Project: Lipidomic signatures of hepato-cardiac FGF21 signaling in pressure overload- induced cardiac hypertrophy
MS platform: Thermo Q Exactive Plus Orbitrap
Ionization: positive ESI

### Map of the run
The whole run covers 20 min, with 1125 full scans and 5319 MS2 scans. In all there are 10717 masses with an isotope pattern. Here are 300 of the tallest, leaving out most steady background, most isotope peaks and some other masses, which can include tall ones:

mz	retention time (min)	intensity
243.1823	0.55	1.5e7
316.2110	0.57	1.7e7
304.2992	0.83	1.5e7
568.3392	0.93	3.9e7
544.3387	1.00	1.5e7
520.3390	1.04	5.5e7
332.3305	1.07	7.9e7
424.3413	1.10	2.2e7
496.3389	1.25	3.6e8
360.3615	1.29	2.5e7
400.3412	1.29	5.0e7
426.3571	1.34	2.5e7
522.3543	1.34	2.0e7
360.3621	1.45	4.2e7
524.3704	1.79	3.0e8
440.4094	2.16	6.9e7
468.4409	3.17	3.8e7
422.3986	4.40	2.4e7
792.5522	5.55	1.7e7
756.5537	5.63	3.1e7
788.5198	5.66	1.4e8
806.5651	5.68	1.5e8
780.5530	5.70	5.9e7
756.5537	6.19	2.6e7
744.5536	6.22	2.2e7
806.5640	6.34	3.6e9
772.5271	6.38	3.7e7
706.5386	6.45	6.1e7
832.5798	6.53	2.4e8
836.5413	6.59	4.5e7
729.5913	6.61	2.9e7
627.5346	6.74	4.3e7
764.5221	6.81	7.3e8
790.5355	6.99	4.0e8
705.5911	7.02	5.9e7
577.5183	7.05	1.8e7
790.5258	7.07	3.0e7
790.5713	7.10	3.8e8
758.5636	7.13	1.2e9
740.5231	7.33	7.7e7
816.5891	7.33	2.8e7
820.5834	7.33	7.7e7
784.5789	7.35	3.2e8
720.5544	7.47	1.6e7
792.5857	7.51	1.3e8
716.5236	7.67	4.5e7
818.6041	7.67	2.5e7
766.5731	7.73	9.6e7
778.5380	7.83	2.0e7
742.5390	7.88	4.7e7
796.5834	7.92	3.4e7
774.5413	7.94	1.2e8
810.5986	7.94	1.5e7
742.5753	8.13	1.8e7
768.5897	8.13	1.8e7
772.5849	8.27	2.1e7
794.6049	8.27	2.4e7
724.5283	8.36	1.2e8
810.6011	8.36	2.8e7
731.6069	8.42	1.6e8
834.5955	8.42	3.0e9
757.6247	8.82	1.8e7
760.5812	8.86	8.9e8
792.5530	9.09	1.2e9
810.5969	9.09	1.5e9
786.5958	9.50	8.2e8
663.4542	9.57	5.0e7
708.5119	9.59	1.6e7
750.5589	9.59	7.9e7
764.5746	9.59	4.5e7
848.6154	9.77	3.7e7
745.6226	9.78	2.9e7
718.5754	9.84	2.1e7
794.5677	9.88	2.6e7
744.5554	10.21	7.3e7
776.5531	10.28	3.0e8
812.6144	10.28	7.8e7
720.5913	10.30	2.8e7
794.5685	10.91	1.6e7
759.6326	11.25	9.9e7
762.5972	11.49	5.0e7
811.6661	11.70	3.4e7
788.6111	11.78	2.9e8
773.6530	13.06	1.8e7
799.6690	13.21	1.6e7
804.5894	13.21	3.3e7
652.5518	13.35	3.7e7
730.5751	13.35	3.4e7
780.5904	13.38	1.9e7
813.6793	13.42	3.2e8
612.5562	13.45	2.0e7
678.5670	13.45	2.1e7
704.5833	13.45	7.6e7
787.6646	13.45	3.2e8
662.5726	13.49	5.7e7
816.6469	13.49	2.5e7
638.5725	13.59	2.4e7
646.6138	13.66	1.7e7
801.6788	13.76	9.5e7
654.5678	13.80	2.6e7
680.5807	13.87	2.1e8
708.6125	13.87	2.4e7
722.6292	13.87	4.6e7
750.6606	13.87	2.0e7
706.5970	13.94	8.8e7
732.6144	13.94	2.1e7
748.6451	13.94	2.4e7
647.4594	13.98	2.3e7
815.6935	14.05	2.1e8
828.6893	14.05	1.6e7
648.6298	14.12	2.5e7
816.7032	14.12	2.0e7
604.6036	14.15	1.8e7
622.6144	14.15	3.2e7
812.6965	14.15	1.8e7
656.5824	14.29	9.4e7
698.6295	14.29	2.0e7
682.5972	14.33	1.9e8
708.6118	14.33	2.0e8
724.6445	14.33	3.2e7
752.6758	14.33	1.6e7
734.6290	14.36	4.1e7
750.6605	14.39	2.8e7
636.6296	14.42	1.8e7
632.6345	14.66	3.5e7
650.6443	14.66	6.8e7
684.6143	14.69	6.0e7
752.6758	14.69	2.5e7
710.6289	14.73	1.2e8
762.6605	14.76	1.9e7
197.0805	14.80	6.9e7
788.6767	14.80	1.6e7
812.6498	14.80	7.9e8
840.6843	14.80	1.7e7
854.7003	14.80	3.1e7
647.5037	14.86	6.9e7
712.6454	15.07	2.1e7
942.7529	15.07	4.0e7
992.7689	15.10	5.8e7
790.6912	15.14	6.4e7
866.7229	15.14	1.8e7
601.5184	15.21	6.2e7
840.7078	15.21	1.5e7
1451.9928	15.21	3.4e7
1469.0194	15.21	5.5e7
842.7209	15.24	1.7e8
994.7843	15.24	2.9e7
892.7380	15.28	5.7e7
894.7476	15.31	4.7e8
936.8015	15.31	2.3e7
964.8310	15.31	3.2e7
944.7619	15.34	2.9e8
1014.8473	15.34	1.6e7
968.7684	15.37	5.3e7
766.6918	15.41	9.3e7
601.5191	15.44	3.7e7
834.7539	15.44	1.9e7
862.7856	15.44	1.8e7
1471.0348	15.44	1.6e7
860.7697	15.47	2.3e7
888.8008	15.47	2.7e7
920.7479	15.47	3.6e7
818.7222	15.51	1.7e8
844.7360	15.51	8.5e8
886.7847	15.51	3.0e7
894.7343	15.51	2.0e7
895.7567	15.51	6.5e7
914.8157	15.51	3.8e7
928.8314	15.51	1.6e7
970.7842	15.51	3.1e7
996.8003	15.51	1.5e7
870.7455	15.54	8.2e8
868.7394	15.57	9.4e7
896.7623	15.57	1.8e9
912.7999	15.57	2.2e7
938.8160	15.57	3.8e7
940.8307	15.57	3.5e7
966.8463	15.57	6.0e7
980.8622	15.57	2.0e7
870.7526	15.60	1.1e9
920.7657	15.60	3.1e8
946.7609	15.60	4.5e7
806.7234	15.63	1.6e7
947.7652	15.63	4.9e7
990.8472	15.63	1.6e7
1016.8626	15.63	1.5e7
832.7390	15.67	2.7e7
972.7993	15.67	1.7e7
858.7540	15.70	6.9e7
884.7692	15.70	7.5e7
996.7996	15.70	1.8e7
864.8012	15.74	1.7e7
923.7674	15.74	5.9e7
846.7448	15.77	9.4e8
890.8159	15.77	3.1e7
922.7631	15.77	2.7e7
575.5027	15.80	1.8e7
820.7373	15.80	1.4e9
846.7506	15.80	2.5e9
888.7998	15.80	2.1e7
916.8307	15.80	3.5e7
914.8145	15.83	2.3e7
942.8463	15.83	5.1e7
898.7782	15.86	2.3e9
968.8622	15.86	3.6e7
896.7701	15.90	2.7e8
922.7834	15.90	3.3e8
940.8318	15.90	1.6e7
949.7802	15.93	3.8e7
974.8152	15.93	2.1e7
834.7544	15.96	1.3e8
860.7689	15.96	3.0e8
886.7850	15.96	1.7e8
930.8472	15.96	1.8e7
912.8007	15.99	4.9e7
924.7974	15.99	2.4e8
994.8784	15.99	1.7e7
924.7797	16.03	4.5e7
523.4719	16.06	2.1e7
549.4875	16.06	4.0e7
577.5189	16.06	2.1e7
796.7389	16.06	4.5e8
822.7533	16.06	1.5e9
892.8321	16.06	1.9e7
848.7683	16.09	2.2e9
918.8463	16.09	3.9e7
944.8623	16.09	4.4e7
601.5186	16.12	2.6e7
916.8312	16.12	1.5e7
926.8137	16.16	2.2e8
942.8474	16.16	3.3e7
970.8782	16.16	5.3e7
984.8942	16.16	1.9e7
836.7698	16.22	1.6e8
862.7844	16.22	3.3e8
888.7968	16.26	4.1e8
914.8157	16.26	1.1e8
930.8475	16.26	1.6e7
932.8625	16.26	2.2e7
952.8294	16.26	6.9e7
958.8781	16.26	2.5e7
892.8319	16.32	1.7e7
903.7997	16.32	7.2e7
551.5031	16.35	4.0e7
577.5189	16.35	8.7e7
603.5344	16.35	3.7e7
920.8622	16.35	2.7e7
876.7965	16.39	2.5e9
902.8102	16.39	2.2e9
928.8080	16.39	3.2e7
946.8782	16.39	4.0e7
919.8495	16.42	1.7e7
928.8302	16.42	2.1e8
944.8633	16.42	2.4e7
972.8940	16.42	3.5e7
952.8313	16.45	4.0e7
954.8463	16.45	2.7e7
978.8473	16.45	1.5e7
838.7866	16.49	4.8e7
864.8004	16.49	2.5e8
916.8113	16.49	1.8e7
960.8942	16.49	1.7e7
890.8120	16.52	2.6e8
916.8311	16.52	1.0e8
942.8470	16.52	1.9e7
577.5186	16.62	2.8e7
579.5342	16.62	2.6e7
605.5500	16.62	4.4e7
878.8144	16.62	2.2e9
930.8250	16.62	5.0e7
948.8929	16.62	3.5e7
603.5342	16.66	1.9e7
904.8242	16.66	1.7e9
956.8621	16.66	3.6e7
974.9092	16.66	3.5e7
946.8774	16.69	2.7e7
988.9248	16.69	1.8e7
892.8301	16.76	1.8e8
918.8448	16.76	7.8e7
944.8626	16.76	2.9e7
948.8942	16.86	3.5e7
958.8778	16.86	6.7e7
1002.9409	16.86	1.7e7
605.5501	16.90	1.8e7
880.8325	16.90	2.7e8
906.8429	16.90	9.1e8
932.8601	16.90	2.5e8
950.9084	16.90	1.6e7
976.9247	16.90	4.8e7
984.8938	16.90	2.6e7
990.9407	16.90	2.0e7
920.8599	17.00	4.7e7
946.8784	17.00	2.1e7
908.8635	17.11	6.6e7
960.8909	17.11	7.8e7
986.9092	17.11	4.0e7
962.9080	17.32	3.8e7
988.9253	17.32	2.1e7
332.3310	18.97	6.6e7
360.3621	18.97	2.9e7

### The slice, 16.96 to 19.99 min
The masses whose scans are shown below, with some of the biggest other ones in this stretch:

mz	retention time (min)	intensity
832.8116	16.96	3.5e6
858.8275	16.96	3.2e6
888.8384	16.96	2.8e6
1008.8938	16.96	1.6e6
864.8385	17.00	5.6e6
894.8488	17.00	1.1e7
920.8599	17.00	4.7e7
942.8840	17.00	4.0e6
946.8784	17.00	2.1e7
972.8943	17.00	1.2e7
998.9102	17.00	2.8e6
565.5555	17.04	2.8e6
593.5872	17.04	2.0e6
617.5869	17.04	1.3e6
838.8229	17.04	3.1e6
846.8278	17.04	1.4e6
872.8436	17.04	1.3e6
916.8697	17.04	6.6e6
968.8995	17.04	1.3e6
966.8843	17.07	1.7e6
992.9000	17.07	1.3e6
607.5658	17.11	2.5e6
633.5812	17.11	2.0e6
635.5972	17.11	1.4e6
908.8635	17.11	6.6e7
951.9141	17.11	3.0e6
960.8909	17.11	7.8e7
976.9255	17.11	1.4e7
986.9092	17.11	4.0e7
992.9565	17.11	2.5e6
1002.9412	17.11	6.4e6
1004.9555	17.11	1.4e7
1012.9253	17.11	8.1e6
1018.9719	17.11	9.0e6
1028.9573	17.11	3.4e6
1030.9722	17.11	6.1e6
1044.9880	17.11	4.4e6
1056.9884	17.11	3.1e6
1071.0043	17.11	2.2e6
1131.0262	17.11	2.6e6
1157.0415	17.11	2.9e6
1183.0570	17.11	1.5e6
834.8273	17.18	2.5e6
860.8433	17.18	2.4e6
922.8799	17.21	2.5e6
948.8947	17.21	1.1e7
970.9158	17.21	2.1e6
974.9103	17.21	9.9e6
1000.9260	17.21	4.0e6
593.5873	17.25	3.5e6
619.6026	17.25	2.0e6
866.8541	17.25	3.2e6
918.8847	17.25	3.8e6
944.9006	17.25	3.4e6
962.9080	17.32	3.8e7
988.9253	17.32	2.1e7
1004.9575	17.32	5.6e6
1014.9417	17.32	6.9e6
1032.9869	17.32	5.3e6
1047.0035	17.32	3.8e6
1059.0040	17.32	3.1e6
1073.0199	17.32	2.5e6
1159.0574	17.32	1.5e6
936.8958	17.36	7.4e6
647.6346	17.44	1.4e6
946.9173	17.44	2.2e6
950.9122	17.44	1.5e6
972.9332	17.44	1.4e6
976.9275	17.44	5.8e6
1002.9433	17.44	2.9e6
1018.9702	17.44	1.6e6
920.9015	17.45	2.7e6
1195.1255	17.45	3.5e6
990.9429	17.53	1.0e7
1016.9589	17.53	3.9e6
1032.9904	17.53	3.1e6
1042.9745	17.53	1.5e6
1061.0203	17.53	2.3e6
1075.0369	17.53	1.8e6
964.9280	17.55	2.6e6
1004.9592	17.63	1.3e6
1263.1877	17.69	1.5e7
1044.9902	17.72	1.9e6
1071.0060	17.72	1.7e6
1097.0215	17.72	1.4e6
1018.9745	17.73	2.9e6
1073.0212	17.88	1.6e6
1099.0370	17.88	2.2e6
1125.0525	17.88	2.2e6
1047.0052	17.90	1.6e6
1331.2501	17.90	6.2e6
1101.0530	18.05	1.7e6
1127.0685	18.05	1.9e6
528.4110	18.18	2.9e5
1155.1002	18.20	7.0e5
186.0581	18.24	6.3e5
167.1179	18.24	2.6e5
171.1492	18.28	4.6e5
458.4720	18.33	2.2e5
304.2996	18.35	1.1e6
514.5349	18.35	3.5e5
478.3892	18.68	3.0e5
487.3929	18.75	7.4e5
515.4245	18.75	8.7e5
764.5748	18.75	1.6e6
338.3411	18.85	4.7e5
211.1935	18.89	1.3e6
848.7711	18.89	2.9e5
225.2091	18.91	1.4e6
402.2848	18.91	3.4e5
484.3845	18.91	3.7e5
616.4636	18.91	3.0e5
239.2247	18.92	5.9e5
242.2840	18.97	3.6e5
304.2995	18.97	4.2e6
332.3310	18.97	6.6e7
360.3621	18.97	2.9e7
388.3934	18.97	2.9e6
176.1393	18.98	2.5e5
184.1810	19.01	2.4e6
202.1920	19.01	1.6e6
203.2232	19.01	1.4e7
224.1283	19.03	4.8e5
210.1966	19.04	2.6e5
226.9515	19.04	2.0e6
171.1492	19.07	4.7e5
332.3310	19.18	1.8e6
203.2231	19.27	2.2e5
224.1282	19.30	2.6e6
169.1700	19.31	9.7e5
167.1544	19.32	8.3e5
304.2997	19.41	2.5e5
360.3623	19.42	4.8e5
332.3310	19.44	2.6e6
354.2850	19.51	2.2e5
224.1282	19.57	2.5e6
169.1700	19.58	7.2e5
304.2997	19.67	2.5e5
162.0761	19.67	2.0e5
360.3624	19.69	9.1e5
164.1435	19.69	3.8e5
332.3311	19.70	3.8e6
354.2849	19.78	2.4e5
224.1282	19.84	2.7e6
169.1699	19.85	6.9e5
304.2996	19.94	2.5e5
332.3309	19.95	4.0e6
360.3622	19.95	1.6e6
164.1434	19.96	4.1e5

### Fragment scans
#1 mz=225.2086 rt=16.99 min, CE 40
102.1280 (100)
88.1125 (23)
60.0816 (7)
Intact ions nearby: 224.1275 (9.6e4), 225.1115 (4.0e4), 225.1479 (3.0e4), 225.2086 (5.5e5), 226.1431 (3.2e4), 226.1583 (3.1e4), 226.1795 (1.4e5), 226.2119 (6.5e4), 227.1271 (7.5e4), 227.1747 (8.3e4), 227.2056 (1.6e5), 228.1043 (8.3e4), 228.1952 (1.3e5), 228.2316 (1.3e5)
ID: Small ions: 102.1280 C6H16N+, 88.1125 C5H14N+, 60.0816 C3H10N+. Ranked ion formulas (unconfirmed): C12H25N4+, score 0.38.

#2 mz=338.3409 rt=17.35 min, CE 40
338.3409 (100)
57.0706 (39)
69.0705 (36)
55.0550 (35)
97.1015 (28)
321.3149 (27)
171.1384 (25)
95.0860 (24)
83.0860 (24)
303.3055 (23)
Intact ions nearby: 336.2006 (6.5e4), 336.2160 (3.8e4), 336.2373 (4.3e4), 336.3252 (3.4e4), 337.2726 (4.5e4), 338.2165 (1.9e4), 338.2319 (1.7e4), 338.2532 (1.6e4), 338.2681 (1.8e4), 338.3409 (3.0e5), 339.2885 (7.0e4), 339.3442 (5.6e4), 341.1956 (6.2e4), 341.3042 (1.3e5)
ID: Composition C22H44NO+; not identified further. (p = 1.00)

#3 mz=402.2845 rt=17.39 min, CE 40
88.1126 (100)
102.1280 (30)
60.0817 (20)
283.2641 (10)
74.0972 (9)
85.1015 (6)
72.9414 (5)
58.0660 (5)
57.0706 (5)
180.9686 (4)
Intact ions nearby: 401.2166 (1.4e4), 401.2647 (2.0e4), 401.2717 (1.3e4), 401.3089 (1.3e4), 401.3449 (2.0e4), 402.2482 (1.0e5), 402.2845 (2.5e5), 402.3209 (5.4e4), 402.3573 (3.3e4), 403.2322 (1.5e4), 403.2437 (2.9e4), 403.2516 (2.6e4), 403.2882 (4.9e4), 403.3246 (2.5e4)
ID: Peaks explained: 283.2641 C18H35O2+, 102.1280 C6H16N+, 88.1126 C5H14N+, 60.0817 C3H10N+. Ion formula probably C21H40NO6+. (p = 0.72)

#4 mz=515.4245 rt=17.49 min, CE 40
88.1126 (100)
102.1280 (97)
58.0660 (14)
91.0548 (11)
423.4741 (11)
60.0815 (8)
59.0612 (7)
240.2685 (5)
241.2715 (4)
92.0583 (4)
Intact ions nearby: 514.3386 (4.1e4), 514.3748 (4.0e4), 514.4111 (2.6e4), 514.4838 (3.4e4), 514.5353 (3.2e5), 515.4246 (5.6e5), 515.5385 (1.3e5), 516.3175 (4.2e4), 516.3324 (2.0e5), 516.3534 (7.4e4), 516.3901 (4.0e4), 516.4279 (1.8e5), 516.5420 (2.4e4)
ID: Small ions: 102.1280 C6H16N+, 91.0548 C7H7+, 88.1126 C5H14N+, 60.0815 C3H10N+, 58.0660 C3H8N+. Ranked ion formulas (unconfirmed): C29H59N2O3S+, score 0.23.

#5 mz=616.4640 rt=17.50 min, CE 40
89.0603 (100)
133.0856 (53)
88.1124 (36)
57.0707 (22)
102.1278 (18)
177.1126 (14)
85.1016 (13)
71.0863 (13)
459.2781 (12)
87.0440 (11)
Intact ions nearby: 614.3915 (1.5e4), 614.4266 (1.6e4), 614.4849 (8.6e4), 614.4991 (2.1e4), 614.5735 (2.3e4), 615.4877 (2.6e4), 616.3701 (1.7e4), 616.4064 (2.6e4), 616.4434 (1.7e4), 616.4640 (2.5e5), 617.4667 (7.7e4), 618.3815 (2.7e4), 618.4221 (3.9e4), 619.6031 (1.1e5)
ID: Fragments: 177.1126 C8H17O4+, 133.0856 C6H13O3+, 89.0603 C4H9O2+, 57.0707 C4H9+. Ion formula probably C30H66NO11+. (p = 0.77)

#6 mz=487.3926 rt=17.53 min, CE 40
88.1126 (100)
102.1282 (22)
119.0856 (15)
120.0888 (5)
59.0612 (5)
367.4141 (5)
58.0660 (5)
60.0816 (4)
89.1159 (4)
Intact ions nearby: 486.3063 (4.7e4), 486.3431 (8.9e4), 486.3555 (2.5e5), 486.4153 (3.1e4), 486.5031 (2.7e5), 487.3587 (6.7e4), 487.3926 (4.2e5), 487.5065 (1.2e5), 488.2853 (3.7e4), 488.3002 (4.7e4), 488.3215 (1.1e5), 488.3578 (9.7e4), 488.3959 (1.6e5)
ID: Small ions: 119.0856 C9H11+, 102.1282 C6H16N+, 88.1126 C5H14N+, 59.0612 C2H7N2+. Ranked ion formulas (unconfirmed): C27H55N2O3S+, score 0.30.

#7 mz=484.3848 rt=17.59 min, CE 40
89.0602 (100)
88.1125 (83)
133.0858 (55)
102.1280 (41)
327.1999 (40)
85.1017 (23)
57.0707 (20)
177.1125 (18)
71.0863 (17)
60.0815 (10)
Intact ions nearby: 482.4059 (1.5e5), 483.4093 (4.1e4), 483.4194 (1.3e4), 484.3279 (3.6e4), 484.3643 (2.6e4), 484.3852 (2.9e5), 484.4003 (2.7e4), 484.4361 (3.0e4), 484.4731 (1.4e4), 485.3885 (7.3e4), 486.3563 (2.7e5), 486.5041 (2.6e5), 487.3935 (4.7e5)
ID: Ion formula probably C24H54NO8+. (p = 0.85) Likely class: Organooxygen compounds.

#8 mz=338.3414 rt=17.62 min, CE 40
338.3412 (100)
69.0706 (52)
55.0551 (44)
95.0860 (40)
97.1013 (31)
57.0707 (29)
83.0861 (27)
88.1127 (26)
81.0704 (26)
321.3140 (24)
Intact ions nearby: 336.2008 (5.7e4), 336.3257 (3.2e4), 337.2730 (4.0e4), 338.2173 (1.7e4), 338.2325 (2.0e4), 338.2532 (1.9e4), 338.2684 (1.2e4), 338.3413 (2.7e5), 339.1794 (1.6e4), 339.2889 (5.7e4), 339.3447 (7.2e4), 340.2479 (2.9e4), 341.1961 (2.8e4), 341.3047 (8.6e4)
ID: Assigned ions: 97.1013 C7H13+, 95.0860 C7H11+, 69.0706 C5H9+, 55.0551 C4H7+. Composition C22H44NO+; not identified further. (p = 1.00)

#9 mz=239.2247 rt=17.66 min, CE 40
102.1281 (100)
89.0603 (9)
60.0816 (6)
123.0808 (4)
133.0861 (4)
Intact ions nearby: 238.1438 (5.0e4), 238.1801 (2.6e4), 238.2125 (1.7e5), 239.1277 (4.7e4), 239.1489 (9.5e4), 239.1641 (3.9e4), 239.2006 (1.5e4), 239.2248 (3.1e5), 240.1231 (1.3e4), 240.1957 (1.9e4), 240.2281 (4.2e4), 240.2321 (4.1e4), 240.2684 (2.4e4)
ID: Small ions: 102.1281 C6H16N+, 60.0816 C3H10N+.

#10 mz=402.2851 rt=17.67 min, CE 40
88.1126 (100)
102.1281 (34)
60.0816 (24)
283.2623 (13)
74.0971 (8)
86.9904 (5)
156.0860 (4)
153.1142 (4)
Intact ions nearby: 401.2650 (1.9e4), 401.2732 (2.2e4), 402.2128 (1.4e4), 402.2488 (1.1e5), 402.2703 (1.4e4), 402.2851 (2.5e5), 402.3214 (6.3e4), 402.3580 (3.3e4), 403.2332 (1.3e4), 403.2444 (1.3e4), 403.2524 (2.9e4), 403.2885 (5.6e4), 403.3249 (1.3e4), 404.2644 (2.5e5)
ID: Ion formula probably C21H40NO6+. (p = 0.72) The spectrum may be mixed.

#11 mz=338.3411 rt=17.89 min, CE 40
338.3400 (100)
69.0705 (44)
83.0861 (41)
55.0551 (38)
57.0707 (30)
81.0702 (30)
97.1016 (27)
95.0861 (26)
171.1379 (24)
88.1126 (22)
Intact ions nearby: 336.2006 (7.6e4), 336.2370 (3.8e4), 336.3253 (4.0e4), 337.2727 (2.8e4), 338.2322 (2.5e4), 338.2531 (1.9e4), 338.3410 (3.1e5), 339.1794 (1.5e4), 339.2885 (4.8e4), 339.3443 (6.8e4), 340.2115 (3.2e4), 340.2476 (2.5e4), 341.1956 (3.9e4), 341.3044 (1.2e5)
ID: Assigned product ions: 97.1016 C7H13+, 83.0861 C6H11+, 81.0702 C6H9+, 69.0705 C5H9+, 57.0707 C4H9+, 55.0551 C4H7+. Tentative: FA 22:1 amide (C22H43NO, [M+H]+).

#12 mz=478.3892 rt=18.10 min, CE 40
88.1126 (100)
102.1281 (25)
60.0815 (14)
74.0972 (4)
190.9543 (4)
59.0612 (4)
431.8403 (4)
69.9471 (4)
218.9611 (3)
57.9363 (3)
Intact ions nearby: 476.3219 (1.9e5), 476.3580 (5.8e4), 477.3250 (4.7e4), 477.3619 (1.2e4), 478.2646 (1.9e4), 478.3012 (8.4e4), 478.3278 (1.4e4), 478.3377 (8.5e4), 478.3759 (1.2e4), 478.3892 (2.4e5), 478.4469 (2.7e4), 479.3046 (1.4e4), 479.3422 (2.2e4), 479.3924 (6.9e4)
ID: Fragment formulas: 102.1281 C6H16N+, 88.1126 C5H14N+. Composition C29H52NO4+; not identified further. (p = 0.97)

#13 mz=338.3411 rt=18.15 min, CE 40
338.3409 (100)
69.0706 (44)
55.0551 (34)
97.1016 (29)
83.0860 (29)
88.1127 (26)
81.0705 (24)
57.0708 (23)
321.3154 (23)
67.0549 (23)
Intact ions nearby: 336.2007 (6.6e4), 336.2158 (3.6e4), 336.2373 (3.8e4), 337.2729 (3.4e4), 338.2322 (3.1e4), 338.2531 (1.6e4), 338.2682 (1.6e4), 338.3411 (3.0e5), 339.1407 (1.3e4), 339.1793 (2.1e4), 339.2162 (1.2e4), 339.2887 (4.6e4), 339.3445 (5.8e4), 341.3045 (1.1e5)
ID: Fragments: 97.1016 C7H13+, 69.0706 C5H9+, 55.0551 C4H7+. [M+H]+ of C22H43NO. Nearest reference: FA 22:1 amide; the fit is partial.

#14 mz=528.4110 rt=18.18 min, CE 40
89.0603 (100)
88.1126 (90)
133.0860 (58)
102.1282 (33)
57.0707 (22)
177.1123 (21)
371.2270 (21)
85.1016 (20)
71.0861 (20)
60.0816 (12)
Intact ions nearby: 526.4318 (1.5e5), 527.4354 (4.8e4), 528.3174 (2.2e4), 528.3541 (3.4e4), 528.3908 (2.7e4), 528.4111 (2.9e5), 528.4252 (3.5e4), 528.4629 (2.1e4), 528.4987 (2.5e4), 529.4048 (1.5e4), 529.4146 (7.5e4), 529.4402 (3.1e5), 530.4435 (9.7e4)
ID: Peaks explained: 371.2270 C16H35O9+, 177.1123 C8H17O4+, 133.0860 C6H13O3+, 89.0603 C4H9O2+, 85.1016 C6H13+, 57.0707 C4H9+. Composition C26H58NO9+; not identified further. (p = 0.92)

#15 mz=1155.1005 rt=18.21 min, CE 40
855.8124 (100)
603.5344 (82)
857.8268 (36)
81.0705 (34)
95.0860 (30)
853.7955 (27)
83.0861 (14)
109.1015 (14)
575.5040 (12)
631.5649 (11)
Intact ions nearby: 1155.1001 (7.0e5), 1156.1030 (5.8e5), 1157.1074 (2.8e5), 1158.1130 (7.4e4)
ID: Composition C75H144NO6+; not identified further.

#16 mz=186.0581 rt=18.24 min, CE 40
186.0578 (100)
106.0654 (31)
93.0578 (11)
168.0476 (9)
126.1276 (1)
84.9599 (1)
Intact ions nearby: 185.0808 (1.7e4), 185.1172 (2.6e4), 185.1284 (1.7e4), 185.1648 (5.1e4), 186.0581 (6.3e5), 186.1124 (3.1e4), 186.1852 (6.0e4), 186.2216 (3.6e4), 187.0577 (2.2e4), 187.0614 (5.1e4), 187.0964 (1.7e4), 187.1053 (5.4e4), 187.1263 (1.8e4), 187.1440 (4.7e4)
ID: Peaks explained: 168.0476 C8H10NOS+, 106.0654 C7H8N+. Ion formula probably C8H12NO2S+. (p = 0.62)

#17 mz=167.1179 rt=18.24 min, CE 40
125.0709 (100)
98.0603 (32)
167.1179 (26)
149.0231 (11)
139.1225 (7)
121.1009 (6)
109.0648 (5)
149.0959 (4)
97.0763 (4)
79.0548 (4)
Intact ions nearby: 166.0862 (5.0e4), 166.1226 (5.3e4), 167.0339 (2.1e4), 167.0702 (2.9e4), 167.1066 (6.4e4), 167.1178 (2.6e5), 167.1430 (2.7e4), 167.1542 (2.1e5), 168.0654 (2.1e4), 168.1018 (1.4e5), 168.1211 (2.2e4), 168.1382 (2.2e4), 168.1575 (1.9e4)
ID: Composition C9H15N2O+; not identified further. (p = 0.99)

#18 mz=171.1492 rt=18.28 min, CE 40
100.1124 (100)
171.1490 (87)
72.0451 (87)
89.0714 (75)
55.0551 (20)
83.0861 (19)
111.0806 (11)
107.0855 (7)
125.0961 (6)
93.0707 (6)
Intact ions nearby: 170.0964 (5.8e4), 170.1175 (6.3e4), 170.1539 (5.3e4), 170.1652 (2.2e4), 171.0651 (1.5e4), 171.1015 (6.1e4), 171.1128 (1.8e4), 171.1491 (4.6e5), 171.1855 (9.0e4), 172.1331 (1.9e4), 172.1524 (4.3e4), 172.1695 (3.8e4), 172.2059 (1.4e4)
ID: Peaks explained: 100.1124 C6H14N+, 72.0451 C3H6NO+. C9H19N2O+; most likely C9H18N2O as [M+H]+. No structure assigned. (p = 0.90)

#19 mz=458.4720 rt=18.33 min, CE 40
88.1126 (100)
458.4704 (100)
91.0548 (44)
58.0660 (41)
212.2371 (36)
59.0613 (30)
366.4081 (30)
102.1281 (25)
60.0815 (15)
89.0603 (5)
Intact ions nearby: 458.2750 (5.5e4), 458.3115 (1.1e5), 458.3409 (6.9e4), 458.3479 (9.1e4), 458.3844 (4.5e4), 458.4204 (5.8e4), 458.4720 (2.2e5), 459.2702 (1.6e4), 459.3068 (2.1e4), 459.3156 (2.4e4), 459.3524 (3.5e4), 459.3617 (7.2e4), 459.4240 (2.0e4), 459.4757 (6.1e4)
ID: Fragment formulas: 91.0548 C7H7+, 88.1126 C5H14N+, 58.0660 C3H8N+. C32H60N+; most likely C32H60N as [M]+. No structure assigned. (p = 0.90)

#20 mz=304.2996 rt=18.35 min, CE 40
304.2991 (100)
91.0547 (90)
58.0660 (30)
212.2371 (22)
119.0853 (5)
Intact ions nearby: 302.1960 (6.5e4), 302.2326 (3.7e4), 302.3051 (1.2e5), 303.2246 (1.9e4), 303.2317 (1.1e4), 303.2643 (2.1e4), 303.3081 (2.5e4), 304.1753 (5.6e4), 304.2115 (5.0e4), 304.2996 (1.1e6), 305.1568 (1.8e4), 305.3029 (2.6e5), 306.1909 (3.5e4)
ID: Fragments: 212.2371 C14H30N+, 119.0853 C9H11+, 91.0547 C7H7+, 58.0660 C3H8N+. [M]+ of C21H38N: Benzododecinium, CCCCCCCCCCCC[N+](C)(C)Cc1ccccc1, or an isomer much like it. (p = 0.97)

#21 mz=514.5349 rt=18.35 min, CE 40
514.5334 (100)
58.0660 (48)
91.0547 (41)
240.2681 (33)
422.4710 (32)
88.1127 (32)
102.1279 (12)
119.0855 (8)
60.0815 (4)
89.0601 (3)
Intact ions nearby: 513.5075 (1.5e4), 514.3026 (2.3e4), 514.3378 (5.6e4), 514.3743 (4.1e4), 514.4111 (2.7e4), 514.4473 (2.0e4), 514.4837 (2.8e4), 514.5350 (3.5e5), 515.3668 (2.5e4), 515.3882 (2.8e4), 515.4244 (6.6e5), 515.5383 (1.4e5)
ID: C36H68N+; most likely C36H68N as [M]+. No structure assigned. (p = 0.95)

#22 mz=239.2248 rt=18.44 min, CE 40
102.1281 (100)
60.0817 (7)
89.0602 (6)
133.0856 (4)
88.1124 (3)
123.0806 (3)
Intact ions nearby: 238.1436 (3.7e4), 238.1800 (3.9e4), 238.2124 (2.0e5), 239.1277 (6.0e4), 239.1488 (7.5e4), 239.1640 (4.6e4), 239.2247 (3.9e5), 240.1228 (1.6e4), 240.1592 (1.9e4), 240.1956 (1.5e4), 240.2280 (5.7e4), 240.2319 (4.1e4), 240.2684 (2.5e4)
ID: Small ions: 102.1281 C6H16N+, 60.0817 C3H10N+.

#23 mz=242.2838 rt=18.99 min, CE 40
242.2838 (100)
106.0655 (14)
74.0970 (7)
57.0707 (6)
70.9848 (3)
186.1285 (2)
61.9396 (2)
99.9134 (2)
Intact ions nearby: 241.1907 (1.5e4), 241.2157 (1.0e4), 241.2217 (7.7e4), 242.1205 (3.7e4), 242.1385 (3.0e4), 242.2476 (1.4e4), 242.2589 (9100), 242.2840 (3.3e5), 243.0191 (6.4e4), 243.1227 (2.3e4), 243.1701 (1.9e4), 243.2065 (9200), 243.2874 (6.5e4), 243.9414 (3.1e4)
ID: Peaks explained: 74.0970 C4H12N+, 57.0707 C4H9+. Composition C16H36N+; not identified further.

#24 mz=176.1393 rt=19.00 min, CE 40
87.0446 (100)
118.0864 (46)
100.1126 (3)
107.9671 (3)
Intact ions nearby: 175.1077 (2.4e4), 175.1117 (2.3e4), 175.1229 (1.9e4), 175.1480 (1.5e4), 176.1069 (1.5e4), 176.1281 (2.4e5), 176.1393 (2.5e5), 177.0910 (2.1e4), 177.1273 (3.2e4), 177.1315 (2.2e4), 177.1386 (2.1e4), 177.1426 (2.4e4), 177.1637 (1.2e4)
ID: Small ions: 118.0864 C5H12NO2+, 87.0446 C4H7O2+. Ranked ion formulas (unconfirmed): C7H18N3O2+, score 0.78. The first would be C7H17N3O2 as [M+H]+. The spectrum may be mixed.

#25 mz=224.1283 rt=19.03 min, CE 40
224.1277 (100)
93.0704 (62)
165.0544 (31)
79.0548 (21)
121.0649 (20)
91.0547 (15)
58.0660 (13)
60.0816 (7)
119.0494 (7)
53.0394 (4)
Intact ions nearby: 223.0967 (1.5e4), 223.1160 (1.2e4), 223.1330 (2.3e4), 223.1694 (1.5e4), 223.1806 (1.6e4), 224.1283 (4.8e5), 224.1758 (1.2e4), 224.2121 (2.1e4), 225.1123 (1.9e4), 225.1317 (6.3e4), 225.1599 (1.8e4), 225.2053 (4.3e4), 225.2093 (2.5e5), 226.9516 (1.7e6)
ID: Assigned ions: 165.0544 C9H9O3+, 93.0704 C7H9+. Composition C12H18NO3+; not identified further. (p = 1.00).
Structure candidates for C12H18NO3 [M]+, most likely first:
  tyrosine betaine, C[N+](C)(C)C(Cc1ccc(O)cc1)C(=O)O: 0.10
  C[N+](C)(C)CC(OC(=O)O)c1ccccc1 (in silico): 0.05
  not listed: 0.85

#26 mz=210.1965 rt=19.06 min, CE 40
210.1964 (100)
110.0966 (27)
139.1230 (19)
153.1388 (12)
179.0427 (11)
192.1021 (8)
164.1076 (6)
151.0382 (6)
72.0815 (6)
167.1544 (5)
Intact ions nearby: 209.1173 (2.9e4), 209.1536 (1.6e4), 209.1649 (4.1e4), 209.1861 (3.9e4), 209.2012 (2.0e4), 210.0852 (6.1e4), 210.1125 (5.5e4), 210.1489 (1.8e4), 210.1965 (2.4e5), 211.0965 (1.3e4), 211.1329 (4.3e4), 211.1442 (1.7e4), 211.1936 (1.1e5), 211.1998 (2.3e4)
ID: Composition C12H24N3+; not identified further. (p = 0.95)

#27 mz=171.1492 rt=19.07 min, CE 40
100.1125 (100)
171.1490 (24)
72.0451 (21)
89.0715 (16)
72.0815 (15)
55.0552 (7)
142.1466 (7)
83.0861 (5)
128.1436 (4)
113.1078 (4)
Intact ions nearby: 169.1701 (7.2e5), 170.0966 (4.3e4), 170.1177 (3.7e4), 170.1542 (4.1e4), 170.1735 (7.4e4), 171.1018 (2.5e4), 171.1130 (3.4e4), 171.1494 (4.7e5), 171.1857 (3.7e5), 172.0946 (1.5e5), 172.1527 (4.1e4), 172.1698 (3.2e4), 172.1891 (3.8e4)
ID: C9H19N2O+; most likely C9H18N2O as [M+H]+. No structure assigned. (p = 0.93).
Structure candidates for C9H18N2O [M+H]+, most likely first:
  3-amino-N-cyclohexylpropanamide, NCCC(=O)NC1CCCCC1: 0.04
  1-Cyclohexyl-3-ethylurea, CCNC(=O)NC1CCCCC1: 0.04
  2-amino-N-cyclohexylpropanamide, CC(N)C(=O)NC1CCCCC1: 0.03
  not listed: 0.89

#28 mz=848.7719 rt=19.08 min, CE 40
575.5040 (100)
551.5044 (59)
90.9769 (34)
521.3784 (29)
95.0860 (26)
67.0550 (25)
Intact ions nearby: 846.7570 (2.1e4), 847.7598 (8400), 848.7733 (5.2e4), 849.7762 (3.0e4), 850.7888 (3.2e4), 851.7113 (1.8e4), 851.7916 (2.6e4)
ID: Fragments: 575.5040 C37H67O4+, 551.5044 C35H67O4+, 95.0860 C7H11+. Level 3: TG 50:2 | C53H98O6 | [M+NH4]+.

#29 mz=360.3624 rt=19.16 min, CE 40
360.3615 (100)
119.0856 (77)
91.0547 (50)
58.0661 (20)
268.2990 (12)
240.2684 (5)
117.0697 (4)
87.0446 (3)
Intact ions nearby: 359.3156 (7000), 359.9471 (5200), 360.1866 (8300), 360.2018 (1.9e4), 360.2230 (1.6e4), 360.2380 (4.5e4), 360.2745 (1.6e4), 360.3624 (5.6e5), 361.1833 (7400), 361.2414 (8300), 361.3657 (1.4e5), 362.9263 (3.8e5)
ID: Composition C25H46N+; not identified further. (p = 1.00)

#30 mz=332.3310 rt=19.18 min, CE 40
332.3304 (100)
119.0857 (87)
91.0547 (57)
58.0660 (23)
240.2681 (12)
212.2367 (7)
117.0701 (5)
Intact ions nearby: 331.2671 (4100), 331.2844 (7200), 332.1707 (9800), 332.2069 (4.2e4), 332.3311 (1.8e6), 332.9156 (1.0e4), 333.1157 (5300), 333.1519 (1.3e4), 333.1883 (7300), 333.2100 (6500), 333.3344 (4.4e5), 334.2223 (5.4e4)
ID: Ion formula probably C23H42N+. (p = 0.79)

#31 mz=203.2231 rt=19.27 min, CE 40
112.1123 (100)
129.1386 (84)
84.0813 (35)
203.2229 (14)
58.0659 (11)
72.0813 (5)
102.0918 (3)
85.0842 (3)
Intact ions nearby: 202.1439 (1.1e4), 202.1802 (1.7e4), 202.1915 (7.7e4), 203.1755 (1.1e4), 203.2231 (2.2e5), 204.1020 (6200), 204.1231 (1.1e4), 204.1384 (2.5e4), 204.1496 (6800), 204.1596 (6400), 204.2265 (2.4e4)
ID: Fragments: 129.1386 C7H17N2+, 84.0813 C5H10N+, 72.0813 C4H10N+, 58.0659 C3H8N+. Putatively Spermine (C10H26N4, [M+H]+): C(CCN)NCCCCNCCCN

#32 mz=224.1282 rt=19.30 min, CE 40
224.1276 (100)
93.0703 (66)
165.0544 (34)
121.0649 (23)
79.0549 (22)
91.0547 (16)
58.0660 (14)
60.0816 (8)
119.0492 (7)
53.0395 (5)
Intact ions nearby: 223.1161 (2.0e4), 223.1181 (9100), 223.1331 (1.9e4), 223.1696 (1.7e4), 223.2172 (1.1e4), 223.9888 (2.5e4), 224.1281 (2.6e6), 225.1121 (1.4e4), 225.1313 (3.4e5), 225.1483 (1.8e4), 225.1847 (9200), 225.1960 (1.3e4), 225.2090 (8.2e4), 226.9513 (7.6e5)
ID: Fragment formulas: 165.0544 C9H9O3+, 93.0703 C7H9+. Composition C12H18NO3+; not identified further. (p = 1.00).
Structure candidates for C12H18NO3 [M]+, most likely first:
  tyrosine betaine, C[N+](C)(C)C(Cc1ccc(O)cc1)C(=O)O: 0.10
  C[N+](C)(C)CC(OC(=O)O)c1ccccc1 (in silico): 0.05
  not listed: 0.85

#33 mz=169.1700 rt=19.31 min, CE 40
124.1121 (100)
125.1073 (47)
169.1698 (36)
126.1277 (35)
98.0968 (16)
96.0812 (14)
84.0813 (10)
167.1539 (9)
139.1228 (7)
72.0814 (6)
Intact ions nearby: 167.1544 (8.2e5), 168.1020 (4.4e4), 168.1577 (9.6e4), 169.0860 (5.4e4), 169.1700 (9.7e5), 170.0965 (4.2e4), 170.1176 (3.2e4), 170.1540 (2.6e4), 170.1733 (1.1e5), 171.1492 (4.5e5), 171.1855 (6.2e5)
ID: Fragments: 125.1073 C7H13N2+, 124.1121 C8H14N+. C10H21N2+; most likely C10H20N2 as [M+H]+. No structure assigned. (p = 0.92)

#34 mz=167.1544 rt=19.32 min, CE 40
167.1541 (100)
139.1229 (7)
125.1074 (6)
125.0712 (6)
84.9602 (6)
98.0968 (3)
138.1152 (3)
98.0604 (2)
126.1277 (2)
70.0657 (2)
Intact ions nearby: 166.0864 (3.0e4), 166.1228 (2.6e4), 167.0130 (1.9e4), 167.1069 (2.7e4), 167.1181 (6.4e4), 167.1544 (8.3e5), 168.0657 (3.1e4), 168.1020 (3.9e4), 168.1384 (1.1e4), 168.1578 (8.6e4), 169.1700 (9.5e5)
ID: Assigned product ions: 139.1229 C8H15N2+, 126.1277 C8H16N+, 125.1074 C7H13N2+, 98.0968 C6H12N+, 70.0657 C4H8N+. Composition C10H19N2+; not identified further. (p = 0.99)

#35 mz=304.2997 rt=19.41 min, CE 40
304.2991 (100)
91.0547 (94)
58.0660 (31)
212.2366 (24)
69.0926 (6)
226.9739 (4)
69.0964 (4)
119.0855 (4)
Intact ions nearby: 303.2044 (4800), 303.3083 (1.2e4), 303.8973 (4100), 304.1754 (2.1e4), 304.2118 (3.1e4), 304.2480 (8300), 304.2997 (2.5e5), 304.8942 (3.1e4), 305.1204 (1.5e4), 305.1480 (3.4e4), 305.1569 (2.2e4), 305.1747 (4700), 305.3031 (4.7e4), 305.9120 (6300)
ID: [M]+ of C21H38N: Benzododecinium, CCCCCCCCCCCC[N+](C)(C)Cc1ccccc1, or an isomer much like it. (p = 0.97)

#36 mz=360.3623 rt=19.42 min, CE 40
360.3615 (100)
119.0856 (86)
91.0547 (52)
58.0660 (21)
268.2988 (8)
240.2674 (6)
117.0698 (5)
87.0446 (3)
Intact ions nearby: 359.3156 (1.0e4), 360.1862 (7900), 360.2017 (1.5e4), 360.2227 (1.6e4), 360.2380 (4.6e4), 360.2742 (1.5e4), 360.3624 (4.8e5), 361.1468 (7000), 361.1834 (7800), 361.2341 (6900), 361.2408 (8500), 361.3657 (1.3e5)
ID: Composition C25H46N+; not identified further. (p = 1.00) Likely class: Benzene and substituted derivatives.

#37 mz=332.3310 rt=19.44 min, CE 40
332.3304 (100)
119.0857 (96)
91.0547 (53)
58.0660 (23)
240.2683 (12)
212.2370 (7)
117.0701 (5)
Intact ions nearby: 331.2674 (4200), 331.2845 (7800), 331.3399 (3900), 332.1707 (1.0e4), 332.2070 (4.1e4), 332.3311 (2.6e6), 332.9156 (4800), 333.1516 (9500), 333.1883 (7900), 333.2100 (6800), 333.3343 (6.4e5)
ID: Ion formula probably C23H42N+. (p = 0.79).
Structure candidates for C23H42N [M]+, most likely first:
  dodecyl-[(4-ethylphenyl)methyl]-dimethylazanium, CCCCCCCCCCCC[N+](C)(C)Cc1ccc(CC)cc1: 0.27
  Benzyl-dimethyl-tetradecylammonium, CCCCCCCCCCCCCC[N+](C)(C)Cc1ccccc1: 0.08
  dodecyl-dimethyl-(1-phenylpropan-2-yl)azanium, CCCCCCCCCCCC[N+](C)(C)C(C)Cc1ccccc1: 0.06
  not listed: 0.59

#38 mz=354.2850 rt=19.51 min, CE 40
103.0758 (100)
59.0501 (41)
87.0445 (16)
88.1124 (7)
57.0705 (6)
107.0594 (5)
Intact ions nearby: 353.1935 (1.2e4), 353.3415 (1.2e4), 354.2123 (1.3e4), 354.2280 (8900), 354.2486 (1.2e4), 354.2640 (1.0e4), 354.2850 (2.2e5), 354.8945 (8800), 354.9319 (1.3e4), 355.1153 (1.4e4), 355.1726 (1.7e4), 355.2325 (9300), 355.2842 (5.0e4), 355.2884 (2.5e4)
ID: C17H40NO6+; most likely C17H36O6 as [M+NH4]+. No structure assigned. (p = 0.94). Likely class: Organooxygen compounds.
Structure candidates for C17H36O6 [M+NH4]+, most likely first:
  CCCCOCCOCCOCOCCOCCOCCCC: 0.24
  not listed: 0.76

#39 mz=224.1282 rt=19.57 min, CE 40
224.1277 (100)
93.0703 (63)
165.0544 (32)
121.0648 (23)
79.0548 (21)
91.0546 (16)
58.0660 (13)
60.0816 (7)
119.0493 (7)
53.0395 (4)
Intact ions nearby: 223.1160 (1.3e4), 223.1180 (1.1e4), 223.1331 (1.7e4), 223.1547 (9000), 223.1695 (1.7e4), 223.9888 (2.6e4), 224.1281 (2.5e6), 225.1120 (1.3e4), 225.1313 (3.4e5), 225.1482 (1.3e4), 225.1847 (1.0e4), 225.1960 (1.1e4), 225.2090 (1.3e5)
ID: Fragment formulas: 165.0544 C9H9O3+, 121.0648 C8H9O+, 93.0703 C7H9+, 79.0548 C6H7+. Composition C12H18NO3+; not identified further. (p = 1.00).
Structure candidates for C12H18NO3 [M]+, most likely first:
  tyrosine betaine, C[N+](C)(C)C(Cc1ccc(O)cc1)C(=O)O: 0.10
  C[N+](C)(C)CC(OC(=O)O)c1ccccc1 (in silico): 0.05
  not listed: 0.85

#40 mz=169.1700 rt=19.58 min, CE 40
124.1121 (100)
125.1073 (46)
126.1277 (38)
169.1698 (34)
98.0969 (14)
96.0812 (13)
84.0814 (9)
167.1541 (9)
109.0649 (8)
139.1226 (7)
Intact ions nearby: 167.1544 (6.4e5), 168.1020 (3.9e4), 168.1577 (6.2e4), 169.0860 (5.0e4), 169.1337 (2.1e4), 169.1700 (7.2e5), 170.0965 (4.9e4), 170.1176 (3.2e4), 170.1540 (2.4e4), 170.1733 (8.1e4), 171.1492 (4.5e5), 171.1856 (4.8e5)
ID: C10H21N2+; most likely C10H20N2 as [M+H]+. No structure assigned. (p = 0.92)

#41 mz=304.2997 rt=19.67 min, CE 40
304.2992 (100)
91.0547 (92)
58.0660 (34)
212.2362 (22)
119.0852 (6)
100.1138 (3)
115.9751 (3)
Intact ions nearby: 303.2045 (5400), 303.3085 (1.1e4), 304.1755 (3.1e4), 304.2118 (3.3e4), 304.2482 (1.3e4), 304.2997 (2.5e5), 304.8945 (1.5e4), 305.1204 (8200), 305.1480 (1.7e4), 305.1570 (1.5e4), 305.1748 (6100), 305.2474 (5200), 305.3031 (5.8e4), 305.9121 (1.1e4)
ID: [M]+ of C21H38N: Benzododecinium, CCCCCCCCCCCC[N+](C)(C)Cc1ccccc1, or an isomer much like it. (p = 0.97) Likely class: Benzene and substituted derivatives.

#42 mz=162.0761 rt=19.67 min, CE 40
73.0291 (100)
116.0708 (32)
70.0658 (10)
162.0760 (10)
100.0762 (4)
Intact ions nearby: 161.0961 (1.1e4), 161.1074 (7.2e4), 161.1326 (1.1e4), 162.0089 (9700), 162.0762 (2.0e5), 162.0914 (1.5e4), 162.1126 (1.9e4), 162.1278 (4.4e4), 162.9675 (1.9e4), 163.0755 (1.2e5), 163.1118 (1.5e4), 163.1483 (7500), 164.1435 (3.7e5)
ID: Composition C6H12NO4+; not identified further. (p = 0.99)

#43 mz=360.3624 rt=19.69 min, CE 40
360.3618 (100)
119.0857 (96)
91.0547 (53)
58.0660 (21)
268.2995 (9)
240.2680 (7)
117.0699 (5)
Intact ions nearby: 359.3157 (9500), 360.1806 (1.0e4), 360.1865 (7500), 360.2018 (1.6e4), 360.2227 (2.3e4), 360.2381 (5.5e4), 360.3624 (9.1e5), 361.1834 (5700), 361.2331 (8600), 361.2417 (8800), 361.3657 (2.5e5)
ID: C25H46N+; most likely C25H46N as [M]+. No structure assigned. (p = 0.97).
Structure candidates for C25H46N [M]+, most likely first:
  (4-ethylphenyl)methyl-dimethyl-tetradecylazanium, CCCCCCCCCCCCCC[N+](C)(C)Cc1ccc(CC)cc1: 0.49
  Cetalkonium, CCCCCCCCCCCCCCCC[N+](C)(C)Cc1ccccc1: 0.13
  not listed: 0.38

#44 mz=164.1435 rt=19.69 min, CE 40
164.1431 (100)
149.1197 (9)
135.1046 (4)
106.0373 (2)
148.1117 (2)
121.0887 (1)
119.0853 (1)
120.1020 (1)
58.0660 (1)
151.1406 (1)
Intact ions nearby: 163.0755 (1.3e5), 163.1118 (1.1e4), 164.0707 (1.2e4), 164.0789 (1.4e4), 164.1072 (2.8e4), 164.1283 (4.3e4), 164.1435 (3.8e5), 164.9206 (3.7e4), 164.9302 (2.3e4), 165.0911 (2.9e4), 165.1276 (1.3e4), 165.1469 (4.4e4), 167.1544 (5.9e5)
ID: C11H18N+; most likely C11H17N as [M+H]+. No structure assigned. (p = 0.92)

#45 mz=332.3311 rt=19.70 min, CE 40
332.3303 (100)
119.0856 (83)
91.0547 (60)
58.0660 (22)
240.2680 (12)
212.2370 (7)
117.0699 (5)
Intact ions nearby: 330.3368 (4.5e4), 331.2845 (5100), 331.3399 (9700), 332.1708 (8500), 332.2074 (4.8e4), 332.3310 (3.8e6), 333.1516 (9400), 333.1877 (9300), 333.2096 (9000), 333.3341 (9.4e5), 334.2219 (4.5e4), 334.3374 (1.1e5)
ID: Ion formula probably C23H42N+. (p = 0.79).
Structure candidates for C23H42N [M]+, most likely first:
  dodecyl-[(4-ethylphenyl)methyl]-dimethylazanium, CCCCCCCCCCCC[N+](C)(C)Cc1ccc(CC)cc1: 0.27
  Benzyl-dimethyl-tetradecylammonium, CCCCCCCCCCCCCC[N+](C)(C)Cc1ccccc1: 0.08
  dodecyl-dimethyl-(1-phenylpropan-2-yl)azanium, CCCCCCCCCCCC[N+](C)(C)C(C)Cc1ccccc1: 0.06
  not listed: 0.59

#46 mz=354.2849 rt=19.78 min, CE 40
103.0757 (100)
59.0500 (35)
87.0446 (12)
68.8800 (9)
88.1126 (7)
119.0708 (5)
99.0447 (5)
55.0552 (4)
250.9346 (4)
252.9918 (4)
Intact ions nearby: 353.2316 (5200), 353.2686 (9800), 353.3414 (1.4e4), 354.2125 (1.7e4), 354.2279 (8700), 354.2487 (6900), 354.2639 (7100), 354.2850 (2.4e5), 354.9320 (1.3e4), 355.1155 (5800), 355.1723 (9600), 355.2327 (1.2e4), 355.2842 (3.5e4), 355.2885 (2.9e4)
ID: C17H40NO6+; most likely C17H36O6 as [M+NH4]+. No structure assigned. (p = 0.92).
Structure candidates for C17H36O6 [M+NH4]+, most likely first:
  CCCCOCCOCCOCOCCOCCOCCCC: 0.24
  not listed: 0.76

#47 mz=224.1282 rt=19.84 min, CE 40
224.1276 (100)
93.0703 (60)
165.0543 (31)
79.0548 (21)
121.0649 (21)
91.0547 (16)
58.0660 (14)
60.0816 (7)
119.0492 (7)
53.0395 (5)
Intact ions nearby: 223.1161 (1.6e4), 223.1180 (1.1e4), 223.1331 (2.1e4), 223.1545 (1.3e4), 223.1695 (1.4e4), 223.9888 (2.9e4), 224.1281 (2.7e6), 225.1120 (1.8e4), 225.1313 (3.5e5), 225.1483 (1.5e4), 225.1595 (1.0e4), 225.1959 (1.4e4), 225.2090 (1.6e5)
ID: Composition C12H18NO3+; not identified further. (p = 1.00).
Structure candidates for C12H18NO3 [M]+, most likely first:
  tyrosine betaine, C[N+](C)(C)C(Cc1ccc(O)cc1)C(=O)O: 0.10
  C[N+](C)(C)CC(OC(=O)O)c1ccccc1 (in silico): 0.05
  not listed: 0.85

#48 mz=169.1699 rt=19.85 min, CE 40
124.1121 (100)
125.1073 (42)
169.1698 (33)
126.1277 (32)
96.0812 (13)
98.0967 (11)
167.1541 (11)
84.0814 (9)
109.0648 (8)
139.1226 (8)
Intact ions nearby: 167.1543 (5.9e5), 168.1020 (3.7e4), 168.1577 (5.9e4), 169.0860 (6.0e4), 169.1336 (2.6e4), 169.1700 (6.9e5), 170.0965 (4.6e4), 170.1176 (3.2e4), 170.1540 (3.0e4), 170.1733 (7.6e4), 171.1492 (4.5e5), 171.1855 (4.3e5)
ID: Peaks explained: 125.1073 C7H13N2+, 124.1121 C8H14N+. C10H21N2+; most likely C10H20N2 as [M+H]+. No structure assigned. (p = 0.92)

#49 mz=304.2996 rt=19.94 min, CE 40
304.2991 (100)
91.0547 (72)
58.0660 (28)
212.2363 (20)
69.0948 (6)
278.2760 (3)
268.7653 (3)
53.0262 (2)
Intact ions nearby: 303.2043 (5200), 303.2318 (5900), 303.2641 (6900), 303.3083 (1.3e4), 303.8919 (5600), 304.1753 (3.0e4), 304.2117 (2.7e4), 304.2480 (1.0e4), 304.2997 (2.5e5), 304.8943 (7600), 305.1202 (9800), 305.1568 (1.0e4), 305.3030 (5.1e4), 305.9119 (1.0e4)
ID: Fragment formulas: 91.0547 C7H7+, 58.0660 C3H8N+. [M]+ of C21H38N: Benzododecinium, CCCCCCCCCCCC[N+](C)(C)Cc1ccccc1, or an isomer much like it. (p = 0.97) Likely class: Benzene and substituted derivatives.

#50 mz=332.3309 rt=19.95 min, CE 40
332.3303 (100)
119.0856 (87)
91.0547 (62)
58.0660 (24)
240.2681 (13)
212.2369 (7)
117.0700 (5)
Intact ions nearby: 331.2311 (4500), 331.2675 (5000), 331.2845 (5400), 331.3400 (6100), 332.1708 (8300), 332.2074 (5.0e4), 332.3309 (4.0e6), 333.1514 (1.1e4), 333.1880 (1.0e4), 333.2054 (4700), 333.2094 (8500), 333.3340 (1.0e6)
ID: Ion formula probably C23H42N+. (p = 0.79).
Structure candidates for C23H42N [M]+, most likely first:
  dodecyl-[(4-ethylphenyl)methyl]-dimethylazanium, CCCCCCCCCCCC[N+](C)(C)Cc1ccc(CC)cc1: 0.27
  Benzyl-dimethyl-tetradecylammonium, CCCCCCCCCCCCCC[N+](C)(C)Cc1ccccc1: 0.08
  dodecyl-dimethyl-(1-phenylpropan-2-yl)azanium, CCCCCCCCCCCC[N+](C)(C)C(C)Cc1ccccc1: 0.06
  not listed: 0.59

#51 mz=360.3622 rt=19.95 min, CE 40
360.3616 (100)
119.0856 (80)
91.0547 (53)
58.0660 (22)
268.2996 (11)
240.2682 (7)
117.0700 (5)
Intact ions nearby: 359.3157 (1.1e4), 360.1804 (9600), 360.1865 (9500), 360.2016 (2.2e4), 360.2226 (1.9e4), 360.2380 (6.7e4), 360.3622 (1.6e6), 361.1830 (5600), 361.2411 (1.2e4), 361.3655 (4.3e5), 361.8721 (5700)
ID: Composition C25H46N+; not identified further. (p = 1.00)

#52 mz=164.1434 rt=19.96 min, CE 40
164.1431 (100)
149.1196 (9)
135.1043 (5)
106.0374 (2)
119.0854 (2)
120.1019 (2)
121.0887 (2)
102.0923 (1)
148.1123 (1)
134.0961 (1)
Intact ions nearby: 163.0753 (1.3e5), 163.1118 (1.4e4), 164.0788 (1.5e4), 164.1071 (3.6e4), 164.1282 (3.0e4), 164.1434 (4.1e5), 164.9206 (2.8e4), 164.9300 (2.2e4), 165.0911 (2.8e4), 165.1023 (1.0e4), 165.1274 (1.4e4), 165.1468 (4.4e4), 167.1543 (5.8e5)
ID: Assigned ions: 148.1123 C10H14N+, 119.0854 C9H11+. C11H18N+; most likely C11H17N as [M+H]+. No structure assigned. (p = 0.92)

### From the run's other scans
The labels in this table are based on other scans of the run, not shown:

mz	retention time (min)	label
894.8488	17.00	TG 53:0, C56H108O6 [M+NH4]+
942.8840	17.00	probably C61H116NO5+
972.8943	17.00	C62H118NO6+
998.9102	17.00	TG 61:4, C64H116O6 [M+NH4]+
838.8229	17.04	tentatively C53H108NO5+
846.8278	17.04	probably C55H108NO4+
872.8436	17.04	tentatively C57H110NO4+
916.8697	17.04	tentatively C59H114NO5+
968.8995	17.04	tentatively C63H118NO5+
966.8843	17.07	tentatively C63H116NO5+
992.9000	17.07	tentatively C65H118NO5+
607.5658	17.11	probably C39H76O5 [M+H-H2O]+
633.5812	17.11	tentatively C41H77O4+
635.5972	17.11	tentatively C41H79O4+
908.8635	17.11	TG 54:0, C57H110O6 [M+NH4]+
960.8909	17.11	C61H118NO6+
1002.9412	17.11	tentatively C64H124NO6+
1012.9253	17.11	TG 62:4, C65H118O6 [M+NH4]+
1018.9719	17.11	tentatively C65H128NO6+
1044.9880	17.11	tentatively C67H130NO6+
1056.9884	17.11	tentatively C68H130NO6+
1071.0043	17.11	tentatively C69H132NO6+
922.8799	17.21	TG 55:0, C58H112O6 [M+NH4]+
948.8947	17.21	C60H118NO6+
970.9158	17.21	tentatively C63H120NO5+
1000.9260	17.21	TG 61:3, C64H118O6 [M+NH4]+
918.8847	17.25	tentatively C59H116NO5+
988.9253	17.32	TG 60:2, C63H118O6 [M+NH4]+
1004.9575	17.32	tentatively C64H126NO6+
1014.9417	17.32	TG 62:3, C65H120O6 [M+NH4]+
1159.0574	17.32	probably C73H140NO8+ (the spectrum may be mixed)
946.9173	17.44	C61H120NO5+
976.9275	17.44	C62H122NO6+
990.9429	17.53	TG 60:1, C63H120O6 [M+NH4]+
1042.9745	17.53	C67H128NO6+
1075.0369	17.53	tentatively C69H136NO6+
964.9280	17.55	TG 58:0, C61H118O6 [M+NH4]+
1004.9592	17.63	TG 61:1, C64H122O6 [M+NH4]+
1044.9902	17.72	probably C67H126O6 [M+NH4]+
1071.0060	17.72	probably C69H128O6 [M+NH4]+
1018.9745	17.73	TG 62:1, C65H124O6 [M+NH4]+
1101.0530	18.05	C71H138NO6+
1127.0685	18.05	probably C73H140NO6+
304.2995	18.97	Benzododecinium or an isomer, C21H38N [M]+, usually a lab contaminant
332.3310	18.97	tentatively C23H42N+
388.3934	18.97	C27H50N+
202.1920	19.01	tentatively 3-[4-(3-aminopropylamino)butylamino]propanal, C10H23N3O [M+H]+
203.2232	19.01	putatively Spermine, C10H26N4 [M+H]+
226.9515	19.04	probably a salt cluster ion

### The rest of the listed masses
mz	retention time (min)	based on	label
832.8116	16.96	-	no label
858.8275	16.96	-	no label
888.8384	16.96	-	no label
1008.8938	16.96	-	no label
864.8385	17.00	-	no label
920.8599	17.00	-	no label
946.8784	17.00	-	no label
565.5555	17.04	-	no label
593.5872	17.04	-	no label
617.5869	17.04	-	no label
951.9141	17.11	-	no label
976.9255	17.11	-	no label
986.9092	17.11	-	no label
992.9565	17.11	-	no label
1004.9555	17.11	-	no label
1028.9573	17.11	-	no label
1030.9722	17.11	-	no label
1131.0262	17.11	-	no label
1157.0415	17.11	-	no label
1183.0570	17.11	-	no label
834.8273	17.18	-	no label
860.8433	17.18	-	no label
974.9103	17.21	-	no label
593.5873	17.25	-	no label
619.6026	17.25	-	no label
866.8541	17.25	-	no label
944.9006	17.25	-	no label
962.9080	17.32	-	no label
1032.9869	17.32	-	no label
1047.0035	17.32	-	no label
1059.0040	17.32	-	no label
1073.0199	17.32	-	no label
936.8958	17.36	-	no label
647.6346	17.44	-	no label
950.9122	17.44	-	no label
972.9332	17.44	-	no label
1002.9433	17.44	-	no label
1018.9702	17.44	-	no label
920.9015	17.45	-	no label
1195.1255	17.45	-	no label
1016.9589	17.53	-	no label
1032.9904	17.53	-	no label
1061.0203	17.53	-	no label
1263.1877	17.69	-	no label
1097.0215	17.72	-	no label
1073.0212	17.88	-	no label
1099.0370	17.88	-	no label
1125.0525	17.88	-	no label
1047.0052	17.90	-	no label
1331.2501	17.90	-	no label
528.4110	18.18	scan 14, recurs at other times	C26H58NO9+ (perhaps background, or a peak's tail)
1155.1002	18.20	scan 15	probably C75H144NO6+
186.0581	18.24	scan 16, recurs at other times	tentatively C8H12NO2S+ (perhaps background, or a peak's tail)
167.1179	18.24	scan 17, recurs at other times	C9H15N2O+ (perhaps background, or a peak's tail)
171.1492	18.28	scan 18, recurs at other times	probably C9H18N2O [M+H]+ (perhaps background, or a peak's tail)
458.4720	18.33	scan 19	probably C32H60N [M]+
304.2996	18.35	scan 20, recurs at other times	Benzododecinium or an isomer, C21H38N [M]+, usually a lab contaminant (perhaps background, or a peak's tail)
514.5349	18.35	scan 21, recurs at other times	probably C36H68N [M]+ (perhaps background, or a peak's tail)
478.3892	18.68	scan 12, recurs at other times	C29H52NO4+ (perhaps background, or a peak's tail)
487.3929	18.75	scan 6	no label
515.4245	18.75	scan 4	no label
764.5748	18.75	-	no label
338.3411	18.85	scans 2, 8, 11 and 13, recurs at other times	tentatively FA 22:1 amide or an isomer, C22H43NO [M+H]+, usually a lab contaminant (perhaps background, or a peak's tail)
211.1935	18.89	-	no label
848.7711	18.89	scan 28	TG 50:2, C53H98O6 [M+NH4]+
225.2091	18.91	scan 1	no label
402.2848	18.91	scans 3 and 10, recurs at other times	tentatively C21H40NO6+ (perhaps background, or a peak's tail)
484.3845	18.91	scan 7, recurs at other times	tentatively C24H54NO8+ (perhaps background, or a peak's tail)
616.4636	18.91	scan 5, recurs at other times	tentatively C30H66NO11+ (perhaps background, or a peak's tail)
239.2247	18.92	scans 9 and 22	no label
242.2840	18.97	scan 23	probably C16H36N+
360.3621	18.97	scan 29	C25H46N+
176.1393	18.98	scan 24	no label
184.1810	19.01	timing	probably [M+H-H2O]+ of the molecule that gives 202.1920 (tentatively 3-[4-(3-aminopropylamino)butylamino]propanal)
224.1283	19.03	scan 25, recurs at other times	C12H18NO3+ (perhaps background, or a peak's tail)
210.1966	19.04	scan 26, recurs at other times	C12H24N3+ (perhaps background, or a peak's tail)
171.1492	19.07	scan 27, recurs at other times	probably C9H18N2O [M+H]+ (perhaps background, or a peak's tail)
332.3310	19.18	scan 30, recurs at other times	tentatively C23H42N+ (perhaps background, or a peak's tail)
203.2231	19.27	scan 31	putatively Spermine, C10H26N4 [M+H]+
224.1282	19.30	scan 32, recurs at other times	C12H18NO3+ (perhaps background, or a peak's tail)
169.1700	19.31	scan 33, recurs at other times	probably C10H20N2 [M+H]+ (perhaps background, or a peak's tail)
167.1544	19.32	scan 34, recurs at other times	C10H19N2+ (perhaps background, or a peak's tail)
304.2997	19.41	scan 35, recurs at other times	Benzododecinium or an isomer, C21H38N [M]+, usually a lab contaminant (perhaps background, or a peak's tail)
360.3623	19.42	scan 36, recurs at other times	C25H46N+ (perhaps background, or a peak's tail)
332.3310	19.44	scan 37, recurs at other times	tentatively C23H42N+ (perhaps background, or a peak's tail)
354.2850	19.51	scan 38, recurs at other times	probably C17H36O6 [M+NH4]+ (perhaps background, or a peak's tail)
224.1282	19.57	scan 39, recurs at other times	C12H18NO3+ (perhaps background, or a peak's tail)
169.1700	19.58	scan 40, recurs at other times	probably C10H20N2 [M+H]+ (perhaps background, or a peak's tail)
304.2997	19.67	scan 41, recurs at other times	Benzododecinium or an isomer, C21H38N [M]+, usually a lab contaminant (perhaps background, or a peak's tail)
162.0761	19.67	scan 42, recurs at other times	C6H12NO4+ (perhaps background, or a peak's tail)
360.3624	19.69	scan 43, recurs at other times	probably C25H46N [M]+ (perhaps background, or a peak's tail)
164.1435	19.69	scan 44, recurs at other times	probably C11H17N [M+H]+ (perhaps background, or a peak's tail)
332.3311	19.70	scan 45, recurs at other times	tentatively C23H42N+ (perhaps background, or a peak's tail)
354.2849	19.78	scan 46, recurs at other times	probably C17H36O6 [M+NH4]+ (perhaps background, or a peak's tail)
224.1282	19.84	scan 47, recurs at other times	C12H18NO3+ (perhaps background, or a peak's tail)
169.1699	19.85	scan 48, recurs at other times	probably C10H20N2 [M+H]+ (perhaps background, or a peak's tail)
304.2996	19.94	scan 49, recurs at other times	Benzododecinium or an isomer, C21H38N [M]+, usually a lab contaminant (perhaps background, or a peak's tail)
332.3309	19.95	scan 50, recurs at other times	tentatively C23H42N+ (perhaps background, or a peak's tail)
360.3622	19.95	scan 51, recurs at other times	C25H46N+ (perhaps background, or a peak's tail)
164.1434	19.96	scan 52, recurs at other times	probably C11H17N [M+H]+ (perhaps background, or a peak's tail)

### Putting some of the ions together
- At 19.01 min, 2 masses probably come from one molecule, tentatively 3-[4-(3-aminopropylamino)butylamino]propanal (C10H23N3O): 202.1920 [M+H]+ and 184.1810 [M+H-H2O]+.